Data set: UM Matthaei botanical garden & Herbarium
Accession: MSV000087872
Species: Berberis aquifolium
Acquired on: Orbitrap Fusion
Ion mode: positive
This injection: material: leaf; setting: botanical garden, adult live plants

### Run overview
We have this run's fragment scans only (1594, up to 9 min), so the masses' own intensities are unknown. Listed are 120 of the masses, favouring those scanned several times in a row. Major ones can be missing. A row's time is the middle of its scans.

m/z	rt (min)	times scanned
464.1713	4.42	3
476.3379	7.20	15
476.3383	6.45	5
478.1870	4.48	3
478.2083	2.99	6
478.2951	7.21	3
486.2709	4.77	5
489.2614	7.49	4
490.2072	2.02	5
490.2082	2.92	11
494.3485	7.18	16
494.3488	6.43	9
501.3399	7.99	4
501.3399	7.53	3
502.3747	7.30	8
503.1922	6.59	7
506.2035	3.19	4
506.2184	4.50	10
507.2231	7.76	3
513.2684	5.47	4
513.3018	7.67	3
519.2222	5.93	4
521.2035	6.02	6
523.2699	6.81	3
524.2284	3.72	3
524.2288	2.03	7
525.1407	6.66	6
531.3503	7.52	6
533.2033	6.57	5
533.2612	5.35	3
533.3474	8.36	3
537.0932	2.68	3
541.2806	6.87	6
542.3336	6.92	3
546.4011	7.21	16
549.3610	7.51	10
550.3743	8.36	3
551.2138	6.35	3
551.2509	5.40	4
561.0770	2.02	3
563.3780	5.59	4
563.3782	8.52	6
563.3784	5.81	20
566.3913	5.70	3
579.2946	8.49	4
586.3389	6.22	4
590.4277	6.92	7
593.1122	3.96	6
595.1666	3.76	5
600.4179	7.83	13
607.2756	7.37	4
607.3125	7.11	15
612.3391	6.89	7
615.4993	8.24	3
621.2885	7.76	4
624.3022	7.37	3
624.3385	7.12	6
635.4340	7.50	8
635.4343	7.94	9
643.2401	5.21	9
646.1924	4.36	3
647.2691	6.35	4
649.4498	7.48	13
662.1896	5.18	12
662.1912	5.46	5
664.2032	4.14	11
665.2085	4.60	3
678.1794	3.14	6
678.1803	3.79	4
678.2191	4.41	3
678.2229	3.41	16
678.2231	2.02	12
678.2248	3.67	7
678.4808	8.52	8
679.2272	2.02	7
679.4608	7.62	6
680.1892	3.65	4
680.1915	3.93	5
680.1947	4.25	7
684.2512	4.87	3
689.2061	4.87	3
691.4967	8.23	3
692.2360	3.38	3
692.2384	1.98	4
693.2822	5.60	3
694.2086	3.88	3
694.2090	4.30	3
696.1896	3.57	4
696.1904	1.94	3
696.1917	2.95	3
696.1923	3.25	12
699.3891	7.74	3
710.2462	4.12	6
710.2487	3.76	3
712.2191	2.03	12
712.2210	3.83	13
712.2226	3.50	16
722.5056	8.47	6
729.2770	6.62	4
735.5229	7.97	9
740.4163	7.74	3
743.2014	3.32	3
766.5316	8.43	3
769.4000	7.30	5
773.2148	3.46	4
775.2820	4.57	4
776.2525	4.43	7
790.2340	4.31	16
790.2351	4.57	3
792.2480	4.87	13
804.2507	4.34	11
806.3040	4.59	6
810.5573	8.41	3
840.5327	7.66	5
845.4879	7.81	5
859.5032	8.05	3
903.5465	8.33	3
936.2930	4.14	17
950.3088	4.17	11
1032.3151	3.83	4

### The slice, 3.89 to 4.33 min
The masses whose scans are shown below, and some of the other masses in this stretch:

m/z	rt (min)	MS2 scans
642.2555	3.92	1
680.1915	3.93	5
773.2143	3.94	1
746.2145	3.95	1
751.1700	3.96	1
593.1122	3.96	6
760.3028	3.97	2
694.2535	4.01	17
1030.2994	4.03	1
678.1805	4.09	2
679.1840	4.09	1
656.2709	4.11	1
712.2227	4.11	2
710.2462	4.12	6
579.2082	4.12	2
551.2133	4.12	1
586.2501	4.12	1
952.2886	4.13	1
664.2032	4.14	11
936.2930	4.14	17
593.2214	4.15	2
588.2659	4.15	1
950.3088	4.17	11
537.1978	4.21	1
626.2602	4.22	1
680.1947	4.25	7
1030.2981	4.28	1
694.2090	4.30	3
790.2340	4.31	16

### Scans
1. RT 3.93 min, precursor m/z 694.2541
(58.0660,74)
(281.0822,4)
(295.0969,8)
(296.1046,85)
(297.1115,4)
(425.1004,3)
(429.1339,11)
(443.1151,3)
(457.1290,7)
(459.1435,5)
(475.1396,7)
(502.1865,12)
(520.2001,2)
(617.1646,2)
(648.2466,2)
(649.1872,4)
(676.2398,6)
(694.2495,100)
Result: Ranked ion formulas (unconfirmed): C42H36N3O7+, score 0.57. Top candidate: [M+H]+ of C42H35N3O7. Under C42H36N3O7+: assigned ions: 502.1865 C29H28NO7+, 459.1435 C27H23O7+, 457.1290 C27H21O7+, 429.1339 C26H21O6+, 295.0969 C18H15O4+, 281.0822 C17H13O4+, 58.0660 C3H8N+.

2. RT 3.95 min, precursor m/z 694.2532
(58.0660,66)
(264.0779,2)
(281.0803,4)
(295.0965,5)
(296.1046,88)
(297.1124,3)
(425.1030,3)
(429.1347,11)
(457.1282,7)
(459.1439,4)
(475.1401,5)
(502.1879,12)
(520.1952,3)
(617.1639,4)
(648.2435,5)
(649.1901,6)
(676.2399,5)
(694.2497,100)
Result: Tentative composition C27H45NNaO18+. Another ion of the same compound would help confirm this. (p = 0.56).
Peak assignments:
58.0660 C3H8N+
295.0965 C18H15O4+
676.2399 C27H43NNaO17+ (H2O lost)
694.2497 C27H45NNaO18+ (precursor)

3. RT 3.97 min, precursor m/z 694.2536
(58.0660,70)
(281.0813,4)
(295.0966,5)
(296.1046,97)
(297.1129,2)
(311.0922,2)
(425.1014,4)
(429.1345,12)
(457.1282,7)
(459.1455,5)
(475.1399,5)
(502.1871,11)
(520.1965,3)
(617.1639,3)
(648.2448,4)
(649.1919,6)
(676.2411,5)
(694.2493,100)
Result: By mass alone: 58.0660 C3H8N+.

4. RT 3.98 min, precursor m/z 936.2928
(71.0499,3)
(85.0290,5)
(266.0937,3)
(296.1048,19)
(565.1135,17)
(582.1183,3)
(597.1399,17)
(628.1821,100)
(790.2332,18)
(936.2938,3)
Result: Mass differences fit C6H10O4 to 790.2332. By mass alone: 85.0290 C4H5O2+.

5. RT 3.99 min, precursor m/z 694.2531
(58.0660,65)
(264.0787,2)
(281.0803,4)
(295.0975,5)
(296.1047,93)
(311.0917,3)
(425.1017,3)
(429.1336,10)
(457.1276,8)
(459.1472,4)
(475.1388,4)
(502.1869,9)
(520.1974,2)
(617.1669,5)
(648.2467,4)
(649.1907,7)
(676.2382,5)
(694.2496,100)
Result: Ranked ion formulas (unconfirmed): C36H40NO13+, score 0.10. By mass alone: 58.0660 C3H8N+.

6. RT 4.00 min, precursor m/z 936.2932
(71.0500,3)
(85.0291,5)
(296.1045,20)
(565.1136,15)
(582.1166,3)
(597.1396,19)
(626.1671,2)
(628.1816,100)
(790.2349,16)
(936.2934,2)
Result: Tentative composition C39H54NO25+. Another ion of the same compound would help confirm this.

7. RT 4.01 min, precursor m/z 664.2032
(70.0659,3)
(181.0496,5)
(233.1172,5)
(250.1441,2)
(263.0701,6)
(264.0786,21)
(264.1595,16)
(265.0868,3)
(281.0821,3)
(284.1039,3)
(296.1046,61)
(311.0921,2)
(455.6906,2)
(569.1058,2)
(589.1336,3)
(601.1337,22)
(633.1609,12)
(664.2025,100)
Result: Ranked ion formulas (unconfirmed): C34H34NO13+, score 0.39. Mass differences fit CH5N to 633.1609. By mass alone: 70.0659 C4H8N+.

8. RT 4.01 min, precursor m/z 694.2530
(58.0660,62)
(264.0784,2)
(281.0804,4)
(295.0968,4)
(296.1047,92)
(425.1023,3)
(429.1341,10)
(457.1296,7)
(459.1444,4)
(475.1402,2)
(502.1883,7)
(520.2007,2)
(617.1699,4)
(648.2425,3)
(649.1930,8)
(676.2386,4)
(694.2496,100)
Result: Ranked ion formulas (unconfirmed): C36H40NO13+, score 0.20. By mass alone: 58.0660 C3H8N+.

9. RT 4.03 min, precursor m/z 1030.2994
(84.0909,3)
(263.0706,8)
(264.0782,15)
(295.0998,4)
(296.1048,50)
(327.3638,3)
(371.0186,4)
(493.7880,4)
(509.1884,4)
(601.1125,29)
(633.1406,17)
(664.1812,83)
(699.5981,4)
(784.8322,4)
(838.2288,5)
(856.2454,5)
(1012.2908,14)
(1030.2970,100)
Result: Tentative composition C51H52NO22+. Another ion of the same compound would help confirm this. (p = 0.74).
Peak assignments:
263.0706 C17H11O3+
264.0782 C17H12O3+•
296.1048 C18H16O4+•
601.1125 C35H21O10+
633.1406 C36H25O11+
664.1812 C37H30NO11+
856.2454 C44H42NO17+
1012.2908 C51H50NO21+ (H2O lost)
1030.2970 C51H52NO22+ (precursor)

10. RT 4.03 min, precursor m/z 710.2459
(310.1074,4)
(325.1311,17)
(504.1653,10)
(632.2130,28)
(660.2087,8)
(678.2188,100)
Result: Ranked ion formulas (unconfirmed): C36H40NO14+, score 0.22. Mass differences fit CH4O to 678.2188.

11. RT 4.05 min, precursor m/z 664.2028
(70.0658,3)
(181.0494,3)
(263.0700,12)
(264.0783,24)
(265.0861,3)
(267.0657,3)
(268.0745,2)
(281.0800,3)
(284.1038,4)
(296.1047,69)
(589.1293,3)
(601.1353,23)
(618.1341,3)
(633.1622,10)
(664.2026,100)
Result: Ranked ion formulas (unconfirmed): C34H34NO13+, score 0.48. Mass differences fit CH5N to 633.1622.

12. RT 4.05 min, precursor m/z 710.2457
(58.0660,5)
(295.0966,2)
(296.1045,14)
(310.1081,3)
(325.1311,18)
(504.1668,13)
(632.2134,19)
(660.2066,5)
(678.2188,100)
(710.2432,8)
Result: Ranked ion formulas (unconfirmed): C36H40NO14+, score 0.42. Mass differences fit CH4O to 678.2188.

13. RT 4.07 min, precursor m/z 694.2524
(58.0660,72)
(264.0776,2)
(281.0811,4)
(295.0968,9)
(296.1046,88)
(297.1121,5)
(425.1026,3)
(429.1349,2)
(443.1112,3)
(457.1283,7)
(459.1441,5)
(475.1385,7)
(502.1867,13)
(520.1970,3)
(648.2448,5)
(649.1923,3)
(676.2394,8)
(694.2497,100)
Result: Ranked ion formulas (unconfirmed): C36H40NO13+, score 0.29. By mass alone: 58.0660 C3H8N+.

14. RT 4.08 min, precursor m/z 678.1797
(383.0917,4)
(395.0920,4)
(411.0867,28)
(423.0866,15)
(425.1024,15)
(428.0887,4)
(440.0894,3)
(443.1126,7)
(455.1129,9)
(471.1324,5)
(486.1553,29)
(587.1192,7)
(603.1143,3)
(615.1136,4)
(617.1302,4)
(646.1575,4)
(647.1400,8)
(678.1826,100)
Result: Mass differences fit CH5N to 647.1400, C3H9NO2 to 587.1192.

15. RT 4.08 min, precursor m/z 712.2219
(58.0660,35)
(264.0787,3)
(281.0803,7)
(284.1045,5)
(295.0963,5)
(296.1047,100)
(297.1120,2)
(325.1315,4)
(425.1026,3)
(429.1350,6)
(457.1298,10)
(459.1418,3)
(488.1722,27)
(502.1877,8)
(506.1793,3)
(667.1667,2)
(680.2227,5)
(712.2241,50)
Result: Ranked ion formulas (unconfirmed): C35H38NO15+, score 0.38. By mass alone: 58.0660 C3H8N+.

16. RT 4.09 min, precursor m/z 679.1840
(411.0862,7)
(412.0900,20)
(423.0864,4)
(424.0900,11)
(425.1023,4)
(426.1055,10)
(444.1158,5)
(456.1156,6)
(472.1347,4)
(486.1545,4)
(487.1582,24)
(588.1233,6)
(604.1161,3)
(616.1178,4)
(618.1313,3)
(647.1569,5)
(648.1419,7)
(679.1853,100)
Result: The ion is C29H36NaO17+. This scan alone may not settle the call.

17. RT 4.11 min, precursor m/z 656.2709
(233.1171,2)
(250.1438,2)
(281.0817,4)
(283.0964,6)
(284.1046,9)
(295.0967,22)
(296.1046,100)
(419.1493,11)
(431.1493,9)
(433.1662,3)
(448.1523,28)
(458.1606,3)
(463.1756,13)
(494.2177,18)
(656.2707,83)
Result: Ranked ion formulas (unconfirmed): C34H42NO12+, score 0.40. Mass differences fit C6H10O5 to 494.2177.

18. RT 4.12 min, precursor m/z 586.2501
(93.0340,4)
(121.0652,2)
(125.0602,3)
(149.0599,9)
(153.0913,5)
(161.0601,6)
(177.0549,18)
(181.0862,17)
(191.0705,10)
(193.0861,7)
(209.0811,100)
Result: [M+NH4]+ of C27H36O13; a weak lead is Citrusin B, COc1cc(C(O)C(CO)Oc2c(OC)cc(C=CCO)cc2OC)ccc1OC1OC(CO)C(O)C(O)C1O or something close to it. (p = 0.52).
Peak assignments:
149.0599 C9H9O2+
153.0913 C9H13O2+
161.0601 C10H9O2+
177.0549 C10H9O3+
181.0862 C10H13O3+
191.0705 C11H11O3+
193.0861 C11H13O3+
209.0811 C11H13O4+
Possible structures for C27H36O13 [M+NH4]+ (probability):
Citrusin B, COc1cc(C(O)C(CO)Oc2c(OC)cc(C=CCO)cc2OC)ccc1OC1OC(CO)C(O)C(O)C1O 0.30
Guaiacylglycerol beta-sinapyl ether 7-O-glucoside, COc1cc(C(OC2OC(CO)C(O)C(O)C2O)C(CO)Oc2c(OC)cc(C=CCO)cc2OC)ccc1O 0.11
COc1cc(C(O)C(CO)Oc2c(OC)cc(C=CCOC3OC(CO)C(O)C(O)C3O)cc2OC)ccc1O 0.03
none of these 0.56

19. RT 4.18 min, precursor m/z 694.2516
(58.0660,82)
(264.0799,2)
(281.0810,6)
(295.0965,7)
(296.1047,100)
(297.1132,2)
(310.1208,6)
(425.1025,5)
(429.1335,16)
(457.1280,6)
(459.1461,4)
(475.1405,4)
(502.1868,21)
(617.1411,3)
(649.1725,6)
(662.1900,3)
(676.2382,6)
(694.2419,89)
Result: Ranked ion formulas (unconfirmed): C36H40NO13+, score 0.20. By mass alone: 58.0660 C3H8N+.

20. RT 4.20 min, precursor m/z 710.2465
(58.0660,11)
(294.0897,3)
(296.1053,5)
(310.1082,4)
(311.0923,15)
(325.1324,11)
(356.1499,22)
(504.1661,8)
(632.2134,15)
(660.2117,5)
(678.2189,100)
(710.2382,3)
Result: Ranked ion formulas (unconfirmed): C36H40NO14+, score 0.15. Mass differences fit CH4O to 678.2189. By mass alone: 58.0660 C3H8N+.

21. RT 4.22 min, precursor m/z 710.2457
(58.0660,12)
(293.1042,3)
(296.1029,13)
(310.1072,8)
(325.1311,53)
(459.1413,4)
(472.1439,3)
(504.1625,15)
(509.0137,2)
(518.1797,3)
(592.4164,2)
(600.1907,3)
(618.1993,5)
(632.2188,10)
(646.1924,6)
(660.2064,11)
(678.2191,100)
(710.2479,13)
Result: Mass differences fit CH4O to 678.2191. By mass alone: 58.0660 C3H8N+.

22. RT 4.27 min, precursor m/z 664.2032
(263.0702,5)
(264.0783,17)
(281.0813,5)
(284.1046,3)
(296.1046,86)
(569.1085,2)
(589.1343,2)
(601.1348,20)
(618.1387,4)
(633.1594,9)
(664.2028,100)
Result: Ranked ion formulas (unconfirmed): C34H34NO13+, score 0.50.

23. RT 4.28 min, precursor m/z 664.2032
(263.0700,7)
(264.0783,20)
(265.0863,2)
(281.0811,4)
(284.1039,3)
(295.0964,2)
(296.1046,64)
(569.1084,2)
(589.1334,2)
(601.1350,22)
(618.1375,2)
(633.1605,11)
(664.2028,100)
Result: Ranked ion formulas (unconfirmed): C34H34NO13+, score 0.46. Mass differences fit CH5N to 633.1605.

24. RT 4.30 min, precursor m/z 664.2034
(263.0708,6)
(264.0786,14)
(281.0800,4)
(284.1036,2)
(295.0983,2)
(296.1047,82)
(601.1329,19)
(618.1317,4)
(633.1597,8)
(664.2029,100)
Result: Ranked ion formulas (unconfirmed): C34H34NO13+, score 0.47.

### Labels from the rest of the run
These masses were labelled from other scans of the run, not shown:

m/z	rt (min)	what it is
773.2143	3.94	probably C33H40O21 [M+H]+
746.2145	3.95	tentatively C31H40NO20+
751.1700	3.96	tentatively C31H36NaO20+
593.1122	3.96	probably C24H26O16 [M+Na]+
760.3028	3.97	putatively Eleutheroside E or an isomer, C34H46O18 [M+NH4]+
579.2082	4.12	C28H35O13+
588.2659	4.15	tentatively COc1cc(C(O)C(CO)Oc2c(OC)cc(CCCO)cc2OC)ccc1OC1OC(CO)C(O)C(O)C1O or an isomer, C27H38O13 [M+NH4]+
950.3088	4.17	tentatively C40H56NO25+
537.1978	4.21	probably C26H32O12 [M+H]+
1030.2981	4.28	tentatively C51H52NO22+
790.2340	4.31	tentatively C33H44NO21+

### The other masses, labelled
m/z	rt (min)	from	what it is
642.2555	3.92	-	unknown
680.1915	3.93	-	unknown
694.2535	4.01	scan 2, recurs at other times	tentatively C27H45NNaO18+ (perhaps background, or a peak's tail)
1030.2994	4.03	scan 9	tentatively C51H52NO22+
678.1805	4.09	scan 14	unknown
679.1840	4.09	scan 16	probably C29H36NaO17+
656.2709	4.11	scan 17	unknown
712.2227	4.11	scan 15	unknown
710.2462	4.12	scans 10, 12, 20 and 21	unknown
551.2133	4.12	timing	probably [M+H-H2O]+ of the molecule that gives 586.2501 (tentatively Citrusin B or an isomer)
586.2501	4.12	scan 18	tentatively Citrusin B or an isomer, C27H36O13 [M+NH4]+
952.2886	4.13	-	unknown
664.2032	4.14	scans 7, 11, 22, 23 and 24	unknown
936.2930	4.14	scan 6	tentatively C39H54NO25+
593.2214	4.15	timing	probably [M+Na]+ of the molecule that gives 588.2659 (C27H38O13)
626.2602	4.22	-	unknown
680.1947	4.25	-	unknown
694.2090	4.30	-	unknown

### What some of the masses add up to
- At 4.12 min, 2 masses probably come from one molecule, tentatively Citrusin B or an isomer (C27H36O13): 586.2501 [M+NH4]+ and 551.2133 [M+H-H2O]+.
- At 4.15 min, 2 masses probably come from one molecule, tentatively COc1cc(C(O)C(CO)Oc2c(OC)cc(CCCO)cc2OC)ccc1OC1OC(CO)C(O)C(O)C1O or an isomer (C27H38O13): 588.2659 [M+NH4]+ and 593.2214 [M+Na]+.